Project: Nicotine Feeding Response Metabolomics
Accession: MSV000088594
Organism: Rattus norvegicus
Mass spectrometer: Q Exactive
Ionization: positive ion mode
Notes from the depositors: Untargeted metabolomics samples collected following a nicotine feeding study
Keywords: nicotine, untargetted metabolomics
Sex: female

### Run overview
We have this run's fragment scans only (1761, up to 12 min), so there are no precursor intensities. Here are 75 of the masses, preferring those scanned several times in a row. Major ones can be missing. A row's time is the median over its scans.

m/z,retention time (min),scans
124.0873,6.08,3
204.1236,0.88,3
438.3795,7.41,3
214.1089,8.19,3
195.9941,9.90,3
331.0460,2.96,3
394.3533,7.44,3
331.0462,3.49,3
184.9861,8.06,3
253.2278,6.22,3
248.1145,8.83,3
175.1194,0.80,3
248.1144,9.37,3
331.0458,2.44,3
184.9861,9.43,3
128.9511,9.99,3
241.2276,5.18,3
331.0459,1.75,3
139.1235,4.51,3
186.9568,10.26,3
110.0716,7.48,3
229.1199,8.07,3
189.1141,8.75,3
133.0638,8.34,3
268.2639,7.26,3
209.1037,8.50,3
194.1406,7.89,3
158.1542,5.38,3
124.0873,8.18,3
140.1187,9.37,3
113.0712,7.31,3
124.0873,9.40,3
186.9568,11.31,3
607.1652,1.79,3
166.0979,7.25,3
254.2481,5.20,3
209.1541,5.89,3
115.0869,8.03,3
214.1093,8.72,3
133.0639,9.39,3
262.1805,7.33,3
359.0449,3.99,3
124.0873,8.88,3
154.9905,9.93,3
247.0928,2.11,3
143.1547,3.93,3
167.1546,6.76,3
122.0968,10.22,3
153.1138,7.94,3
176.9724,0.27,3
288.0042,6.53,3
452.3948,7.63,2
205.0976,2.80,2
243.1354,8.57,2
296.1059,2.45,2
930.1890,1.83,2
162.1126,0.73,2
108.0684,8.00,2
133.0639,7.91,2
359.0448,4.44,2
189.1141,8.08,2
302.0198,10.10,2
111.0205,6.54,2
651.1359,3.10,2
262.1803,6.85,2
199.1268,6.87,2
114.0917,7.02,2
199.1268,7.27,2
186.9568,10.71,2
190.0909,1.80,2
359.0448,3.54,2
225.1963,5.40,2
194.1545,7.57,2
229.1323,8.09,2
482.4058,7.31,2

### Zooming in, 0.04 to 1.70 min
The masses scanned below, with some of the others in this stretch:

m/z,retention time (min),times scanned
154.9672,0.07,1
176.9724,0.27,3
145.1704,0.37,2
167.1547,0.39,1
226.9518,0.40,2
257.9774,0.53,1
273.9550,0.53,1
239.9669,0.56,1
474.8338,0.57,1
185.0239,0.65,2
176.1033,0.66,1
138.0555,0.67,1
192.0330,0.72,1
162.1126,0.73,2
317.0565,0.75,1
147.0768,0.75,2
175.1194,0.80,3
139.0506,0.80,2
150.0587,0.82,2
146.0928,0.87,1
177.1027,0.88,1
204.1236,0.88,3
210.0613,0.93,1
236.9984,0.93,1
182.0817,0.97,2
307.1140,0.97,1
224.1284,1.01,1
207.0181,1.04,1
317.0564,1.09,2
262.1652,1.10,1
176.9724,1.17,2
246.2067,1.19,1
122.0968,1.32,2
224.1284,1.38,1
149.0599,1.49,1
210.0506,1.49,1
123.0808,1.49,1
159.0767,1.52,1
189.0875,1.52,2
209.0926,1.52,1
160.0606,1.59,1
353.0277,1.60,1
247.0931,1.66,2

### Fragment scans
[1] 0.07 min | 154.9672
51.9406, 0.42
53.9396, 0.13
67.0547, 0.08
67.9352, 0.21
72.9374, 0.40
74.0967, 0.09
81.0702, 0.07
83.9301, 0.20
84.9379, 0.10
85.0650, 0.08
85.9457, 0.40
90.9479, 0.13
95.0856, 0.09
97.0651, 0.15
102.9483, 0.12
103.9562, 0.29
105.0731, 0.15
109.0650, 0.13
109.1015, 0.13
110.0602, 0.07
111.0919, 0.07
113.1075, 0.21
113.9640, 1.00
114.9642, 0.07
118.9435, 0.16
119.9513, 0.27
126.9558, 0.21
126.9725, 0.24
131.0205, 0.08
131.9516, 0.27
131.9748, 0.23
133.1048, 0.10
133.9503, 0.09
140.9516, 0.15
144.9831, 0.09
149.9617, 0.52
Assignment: Likely inorganic or metal-containing ion.

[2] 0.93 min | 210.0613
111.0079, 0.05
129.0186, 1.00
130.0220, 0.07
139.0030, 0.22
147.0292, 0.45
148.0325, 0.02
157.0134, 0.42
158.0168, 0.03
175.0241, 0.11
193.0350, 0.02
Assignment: Neutral formula C6H8O7 ([M+NH4]+); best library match Citric acid, SMILES O=C(O)CC(O)(CC(=O)O)C(=O)O.
Annotated peaks: 193.0350 = C6H9O7+ (NH3 lost) | 175.0241 = C6H7O6+ (H2O + NH3 lost) | 157.0134 = C6H5O5+ (2 H2O + NH3 lost) | 147.0292 = C5H7O5+ (CH5NO2 lost) | 129.0186 = C5H5O4+ | 111.0079 = C5H3O3+

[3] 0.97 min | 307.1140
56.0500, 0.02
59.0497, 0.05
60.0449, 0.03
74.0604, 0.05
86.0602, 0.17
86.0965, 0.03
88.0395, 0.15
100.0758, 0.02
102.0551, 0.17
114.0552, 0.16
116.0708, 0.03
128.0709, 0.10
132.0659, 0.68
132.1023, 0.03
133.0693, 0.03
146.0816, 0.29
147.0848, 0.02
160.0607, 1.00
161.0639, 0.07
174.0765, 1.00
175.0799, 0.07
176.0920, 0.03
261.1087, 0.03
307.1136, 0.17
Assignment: Ion C11H19N2O8+, likely [M+H]+ of C11H18N2O8; structure open. Likely class: Carboxylic acids and derivatives.
Chance of each structure for C11H18N2O8 [M+H]+: CC(C(=O)O)N(CCN(CC(=O)O)CC(=O)O)CC(=O)O (0.14) | COC(=O)CN(CCN(CC(=O)O)CC(=O)O)CC(=O)O (in silico) (0.04) | CC(CN(CC(=O)O)CC(=O)O)N(CC(=O)O)CC(=O)O (0.03) | none of these (0.79)
Annotated peaks: 307.1136 = C11H19N2O8+ precursor | 174.0765 = C7H12NO4+ | 160.0607 = C6H10NO4+ | 146.0816 = C6H12NO3+ | 132.0659 = C5H10NO3+ | 128.0709 = C6H10NO2+ | 114.0552 = C5H8NO2+ | 102.0551 = C4H8NO2+ | 88.0395 = C3H6NO2+ | 86.0602 = C4H8NO+ | 74.0604 = C3H8NO+ | 59.0497 = C3H7O+

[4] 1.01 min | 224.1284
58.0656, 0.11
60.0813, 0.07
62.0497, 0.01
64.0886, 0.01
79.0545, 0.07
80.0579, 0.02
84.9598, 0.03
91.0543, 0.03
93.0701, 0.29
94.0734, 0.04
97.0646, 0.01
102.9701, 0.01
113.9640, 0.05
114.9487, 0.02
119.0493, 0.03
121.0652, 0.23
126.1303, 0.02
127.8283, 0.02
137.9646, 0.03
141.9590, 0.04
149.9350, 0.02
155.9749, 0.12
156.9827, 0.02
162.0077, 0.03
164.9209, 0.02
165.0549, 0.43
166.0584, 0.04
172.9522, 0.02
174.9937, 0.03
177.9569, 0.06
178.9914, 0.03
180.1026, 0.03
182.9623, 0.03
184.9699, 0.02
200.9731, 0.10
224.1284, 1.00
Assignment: Composition C12H18NO3+; not identified further.
Annotated peaks: 224.1284 = C12H18NO3+ precursor | 180.1026 = C10H14NO2+ (C2H4O lost) | 165.0549 = C9H9O3+ (C3H9N lost) | 121.0652 = C8H9O+ | 119.0493 = C8H7O+ | 93.0701 = C7H9+ | 91.0543 = C7H7+ | 79.0545 = C6H7+ | 60.0813 = C3H10N+ | 58.0656 = C3H8N+

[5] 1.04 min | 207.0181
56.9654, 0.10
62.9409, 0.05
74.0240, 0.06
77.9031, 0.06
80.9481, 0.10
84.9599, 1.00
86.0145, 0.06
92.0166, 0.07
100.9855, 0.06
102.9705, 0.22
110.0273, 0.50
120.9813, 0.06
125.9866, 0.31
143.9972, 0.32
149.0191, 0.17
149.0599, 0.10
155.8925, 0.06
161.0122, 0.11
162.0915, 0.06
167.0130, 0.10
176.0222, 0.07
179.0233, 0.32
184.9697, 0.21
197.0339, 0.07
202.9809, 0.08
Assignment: Neutral losses: CO to 179.0233, CH2O2 to 161.0122. Fragments with one fitting formula: 74.0240 C2H4NO2+. No formula scored well. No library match.

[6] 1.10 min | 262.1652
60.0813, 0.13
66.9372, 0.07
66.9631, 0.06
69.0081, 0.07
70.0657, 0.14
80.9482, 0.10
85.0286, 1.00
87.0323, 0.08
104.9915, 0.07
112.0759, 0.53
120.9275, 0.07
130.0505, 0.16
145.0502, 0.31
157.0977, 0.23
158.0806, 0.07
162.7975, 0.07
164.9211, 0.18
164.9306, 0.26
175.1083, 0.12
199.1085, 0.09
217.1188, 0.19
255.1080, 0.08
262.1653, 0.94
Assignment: [M+H]+ of CAR 5:0;O, C12H23NO5 (rule-based lipid annotation). The places of the oxygens and of any double bond are not determined.
Annotated peaks: 262.1653 = C12H24NO5+ precursor | 158.0806 = C7H12NO3+ | 145.0502 = C6H9O4+ | 130.0505 = C5H8NO3+ | 112.0759 = C6H10NO+ | 85.0286 = C4H5O2+ | 70.0657 = C4H8N+ | 60.0813 = C3H10N+

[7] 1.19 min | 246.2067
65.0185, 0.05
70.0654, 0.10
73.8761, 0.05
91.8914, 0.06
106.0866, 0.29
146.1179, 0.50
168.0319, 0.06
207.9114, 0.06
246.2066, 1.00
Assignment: Composition C13H28NO3+; not identified further.
Chance of each structure for C13H27NO3 [M+H]+: 2-[[bis(2-methoxyethyl)amino]methyl]-2-methylpentanal, CCCC(C)(C=O)CN(CCOC)CCOC (0.14) | CC(C)(O)CON1C(C)(C)CC(O)CC1(C)C (0.04) | none of these (0.82)
Annotated peaks: 246.2066 = C13H28NO3+ precursor | 146.1179 = C7H16NO2+ | 106.0866 = C4H12NO2+ | 70.0654 = C4H8N+

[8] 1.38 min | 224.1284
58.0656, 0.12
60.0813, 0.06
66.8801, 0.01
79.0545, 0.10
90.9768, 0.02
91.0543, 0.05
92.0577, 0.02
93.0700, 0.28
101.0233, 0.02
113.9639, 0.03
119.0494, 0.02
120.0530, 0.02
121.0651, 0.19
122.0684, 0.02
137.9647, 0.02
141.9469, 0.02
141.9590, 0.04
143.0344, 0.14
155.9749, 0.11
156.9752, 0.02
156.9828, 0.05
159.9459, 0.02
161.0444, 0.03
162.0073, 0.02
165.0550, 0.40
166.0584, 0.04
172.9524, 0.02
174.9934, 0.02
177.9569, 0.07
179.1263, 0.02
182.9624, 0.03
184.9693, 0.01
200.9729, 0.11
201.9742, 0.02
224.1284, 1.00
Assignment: Composition C12H18NO3+; not identified further.
Annotated peaks: 224.1284 = C12H18NO3+ precursor | 165.0550 = C9H9O3+ (C3H9N lost) | 121.0651 = C8H9O+ | 119.0494 = C8H7O+ | 101.0233 = C4H5O3+ | 93.0700 = C7H9+ | 91.0543 = C7H7+ | 79.0545 = C6H7+ | 60.0813 = C3H10N+ | 58.0656 = C3H8N+

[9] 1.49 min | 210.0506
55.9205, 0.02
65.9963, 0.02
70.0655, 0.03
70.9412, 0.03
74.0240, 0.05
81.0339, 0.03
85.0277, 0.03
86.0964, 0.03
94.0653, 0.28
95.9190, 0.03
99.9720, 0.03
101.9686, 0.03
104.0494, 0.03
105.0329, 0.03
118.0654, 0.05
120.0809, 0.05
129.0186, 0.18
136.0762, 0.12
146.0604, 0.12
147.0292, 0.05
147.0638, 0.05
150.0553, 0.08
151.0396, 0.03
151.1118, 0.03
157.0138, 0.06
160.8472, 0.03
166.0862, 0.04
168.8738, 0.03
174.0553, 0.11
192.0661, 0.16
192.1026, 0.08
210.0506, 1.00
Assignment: Fragments with one fitting formula: 129.0186 C5H5O4+, 104.0494 C7H6N+, 81.0339 C5H5O+, 74.0240 C2H4NO2+. No formula scored well. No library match.

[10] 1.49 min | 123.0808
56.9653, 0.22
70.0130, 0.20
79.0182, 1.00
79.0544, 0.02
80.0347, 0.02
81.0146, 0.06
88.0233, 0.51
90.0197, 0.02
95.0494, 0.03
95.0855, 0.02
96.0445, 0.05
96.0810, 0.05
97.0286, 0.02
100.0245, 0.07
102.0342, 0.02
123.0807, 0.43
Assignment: Ion C8H11O+, likely [M+H]+ of C8H10O; structure open.
Annotated peaks: 123.0807 = C8H11O+ precursor | 79.0182 = C5H3O+ (C3H8 lost)

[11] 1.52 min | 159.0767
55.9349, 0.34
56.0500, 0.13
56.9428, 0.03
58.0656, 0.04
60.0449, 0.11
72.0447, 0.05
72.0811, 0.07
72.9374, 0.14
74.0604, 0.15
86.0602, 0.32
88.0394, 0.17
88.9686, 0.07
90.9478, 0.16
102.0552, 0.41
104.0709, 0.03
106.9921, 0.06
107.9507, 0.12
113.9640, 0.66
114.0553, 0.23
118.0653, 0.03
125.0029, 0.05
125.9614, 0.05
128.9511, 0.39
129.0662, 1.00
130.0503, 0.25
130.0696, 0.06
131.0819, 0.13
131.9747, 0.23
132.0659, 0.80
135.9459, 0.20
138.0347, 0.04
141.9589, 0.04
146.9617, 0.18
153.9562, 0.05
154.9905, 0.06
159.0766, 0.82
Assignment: Composition C6H11N2O3+; not identified further.
Annotated peaks: 159.0766 = C6H11N2O3+ precursor | 132.0659 = C5H10NO3+ (HCN lost) | 131.0819 = C5H11N2O2+ (CO lost) | 130.0503 = C5H8NO3+ (CH3N lost) | 129.0662 = C5H9N2O2+ (CH2O lost) | 114.0553 = C5H8NO2+ (CH3NO lost) | 102.0552 = C4H8NO2+ (C2H3NO lost) | 88.0394 = C3H6NO2+ (C3H5NO lost) | 86.0602 = C4H8NO+ (C2H3NO2 lost) | 74.0604 = C3H8NO+ (C3H3NO2 lost) | 72.0811 = C4H10N+ (C2HNO3 lost) | 72.0447 = C3H6NO+ (C3H5NO2 lost) | 60.0449 = C2H6NO+ (C4H5NO2 lost) | 58.0656 = C3H8N+ | 56.0500 = C3H6N+

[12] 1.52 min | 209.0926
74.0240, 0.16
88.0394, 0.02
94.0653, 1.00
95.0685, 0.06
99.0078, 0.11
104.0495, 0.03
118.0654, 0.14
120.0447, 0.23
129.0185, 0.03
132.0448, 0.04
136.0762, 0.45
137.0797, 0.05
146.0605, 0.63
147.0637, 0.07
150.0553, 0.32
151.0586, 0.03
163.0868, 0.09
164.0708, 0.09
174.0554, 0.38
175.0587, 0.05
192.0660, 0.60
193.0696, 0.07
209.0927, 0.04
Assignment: Kynurenine, C10H12N2O3, [M+H]+, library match (level 2). SMILES Nc1ccccc1C(=O)CC(N)C(=O)O. Class: Organic oxygen compounds > Organooxygen compounds.
Annotated peaks: 209.0927 = C10H13N2O3+ precursor | 192.0660 = C10H10NO3+ (NH3 lost) | 174.0554 = C10H8NO2+ (H2O + NH3 lost) | 164.0708 = C9H10NO2+ (CH3NO lost) | 163.0868 = C9H11N2O+ (CH2O2 lost) | 150.0553 = C8H8NO2+ (C2H5NO lost) | 146.0605 = C9H8NO+ (CH5NO2 lost) | 136.0762 = C8H10NO+ from *CC(=O)c1ccccc1N | 132.0448 = C8H6NO+ (C2H7NO2 lost) | 120.0447 = C7H6NO+ from *C(=O)c1ccccc1N | 118.0654 = C8H8N+ (C2H5NO3 lost) | 104.0495 = C7H6N+ | 99.0078 = C4H3O3+ | 94.0653 = C6H8N+ from *c1ccccc1N | 88.0394 = C3H6NO2+ | 74.0240 = C2H4NO2+

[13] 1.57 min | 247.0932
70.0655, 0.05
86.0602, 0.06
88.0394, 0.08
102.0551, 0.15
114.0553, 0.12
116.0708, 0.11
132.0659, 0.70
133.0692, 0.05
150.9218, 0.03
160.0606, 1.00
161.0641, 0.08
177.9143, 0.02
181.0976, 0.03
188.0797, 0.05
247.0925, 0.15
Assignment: Composition C9H15N2O6+; not identified further. Likely class: Carboxylic acids and derivatives.
Chance of each structure: O=C(O)CN(CO)CCN(CC(=O)O)CC(=O)O as [M+H-H2O]+ (0.17) | C=[N+](CCN(CC(=O)O)CC(=O)O)CC(=O)O as [M]+ (0.06) | none of these (0.77)
Annotated peaks: 247.0925 = C9H15N2O6+ precursor | 160.0606 = C6H10NO4+ (C3H5NO2 lost) | 132.0659 = C5H10NO3+ | 116.0708 = C5H10NO2+ | 114.0553 = C5H8NO2+ | 102.0551 = C4H8NO2+ | 88.0394 = C3H6NO2+ | 86.0602 = C4H8NO+ | 70.0655 = C4H8N+

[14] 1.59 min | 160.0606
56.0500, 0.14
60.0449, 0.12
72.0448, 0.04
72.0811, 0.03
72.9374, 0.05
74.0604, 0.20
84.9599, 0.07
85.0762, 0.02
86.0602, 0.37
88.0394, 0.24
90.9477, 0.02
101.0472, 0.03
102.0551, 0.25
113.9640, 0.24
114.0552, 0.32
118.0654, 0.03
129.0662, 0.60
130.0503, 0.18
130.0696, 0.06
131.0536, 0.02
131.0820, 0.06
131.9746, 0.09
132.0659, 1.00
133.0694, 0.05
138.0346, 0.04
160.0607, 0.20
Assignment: Composition C6H10NO4+; not identified further. Possibly formed in the source.
Annotated peaks: 160.0607 = C6H10NO4+ precursor | 132.0659 = C5H10NO3+ (CO lost) | 130.0503 = C5H8NO3+ (CH2O lost) | 114.0552 = C5H8NO2+ (CH2O2 lost) | 102.0551 = C4H8NO2+ (C2H2O2 lost) | 88.0394 = C3H6NO2+ (C3H4O2 lost) | 86.0602 = C4H8NO+ (C2H2O3 lost) | 74.0604 = C3H8NO+ (C3H2O3 lost) | 72.0448 = C3H6NO+ (C3H4O3 lost) | 60.0449 = C2H6NO+ | 56.0500 = C3H6N+

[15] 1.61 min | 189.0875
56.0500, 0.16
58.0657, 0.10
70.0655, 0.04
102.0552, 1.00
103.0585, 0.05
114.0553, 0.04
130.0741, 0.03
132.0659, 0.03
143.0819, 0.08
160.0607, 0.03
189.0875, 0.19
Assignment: Composition C7H13N2O4+; not identified further. Possibly formed in the source.
Annotated peaks: 189.0875 = C7H13N2O4+ precursor | 143.0819 = C6H11N2O2+ (CH2O2 lost) | 102.0552 = C4H8NO2+ (C3H5NO2 lost) | 58.0657 = C3H8N+ | 56.0500 = C3H6N+

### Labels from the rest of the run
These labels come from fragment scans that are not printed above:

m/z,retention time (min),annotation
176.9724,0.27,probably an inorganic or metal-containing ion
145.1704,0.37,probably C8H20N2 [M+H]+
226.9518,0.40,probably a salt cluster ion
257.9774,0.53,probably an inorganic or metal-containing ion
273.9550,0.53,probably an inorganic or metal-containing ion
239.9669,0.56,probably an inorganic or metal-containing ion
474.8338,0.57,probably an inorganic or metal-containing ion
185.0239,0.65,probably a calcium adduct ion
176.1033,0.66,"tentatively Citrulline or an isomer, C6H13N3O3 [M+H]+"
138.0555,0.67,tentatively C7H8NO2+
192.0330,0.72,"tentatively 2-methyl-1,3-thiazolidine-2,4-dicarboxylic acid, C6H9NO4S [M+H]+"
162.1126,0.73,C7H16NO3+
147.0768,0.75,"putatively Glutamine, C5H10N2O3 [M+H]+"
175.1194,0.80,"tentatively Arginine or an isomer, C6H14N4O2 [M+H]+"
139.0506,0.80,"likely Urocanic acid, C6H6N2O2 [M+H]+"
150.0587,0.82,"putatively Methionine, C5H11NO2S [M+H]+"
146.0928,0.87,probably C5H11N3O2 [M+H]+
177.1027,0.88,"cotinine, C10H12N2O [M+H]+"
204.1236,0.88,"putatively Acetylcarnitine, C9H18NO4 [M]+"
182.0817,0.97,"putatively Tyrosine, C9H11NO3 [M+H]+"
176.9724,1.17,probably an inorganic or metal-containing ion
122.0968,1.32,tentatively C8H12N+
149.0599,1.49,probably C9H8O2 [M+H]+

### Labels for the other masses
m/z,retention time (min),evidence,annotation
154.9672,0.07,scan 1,probably an inorganic or metal-containing ion
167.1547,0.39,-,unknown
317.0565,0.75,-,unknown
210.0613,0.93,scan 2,"putatively Citric acid, C6H8O7 [M+NH4]+"
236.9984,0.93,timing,probably [M+2Na-H]+ of the molecule that gives 210.0613 (putatively Citric acid)
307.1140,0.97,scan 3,probably C11H18N2O8 [M+H]+
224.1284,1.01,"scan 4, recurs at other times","C12H18NO3+ (perhaps background, or a peak's tail)"
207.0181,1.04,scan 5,unknown
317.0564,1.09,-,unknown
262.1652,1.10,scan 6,"CAR 5:0;O, C12H23NO5 [M+H]+"
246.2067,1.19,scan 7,C13H28NO3+
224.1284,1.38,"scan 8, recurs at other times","C12H18NO3+ (perhaps background, or a peak's tail)"
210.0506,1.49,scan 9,unknown
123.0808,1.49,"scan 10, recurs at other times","probably C8H10O [M+H]+ (perhaps background, or a peak's tail)"
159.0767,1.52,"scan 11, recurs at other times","C6H11N2O3+ (perhaps background, or a peak's tail)"
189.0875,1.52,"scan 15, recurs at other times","C7H13N2O4+ (perhaps background, or a peak's tail)"
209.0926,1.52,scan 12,"putatively Kynurenine, C10H12N2O3 [M+H]+"
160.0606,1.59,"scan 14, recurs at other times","C6H10NO4+ (perhaps background, or a peak's tail)"
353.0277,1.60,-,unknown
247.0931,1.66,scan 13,C9H15N2O6+

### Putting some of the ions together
- At 0.93 min, 2 masses probably come from one molecule, putatively Citric acid (C6H8O7): 210.0613 [M+NH4]+ and 236.9984 [M+2Na-H]+.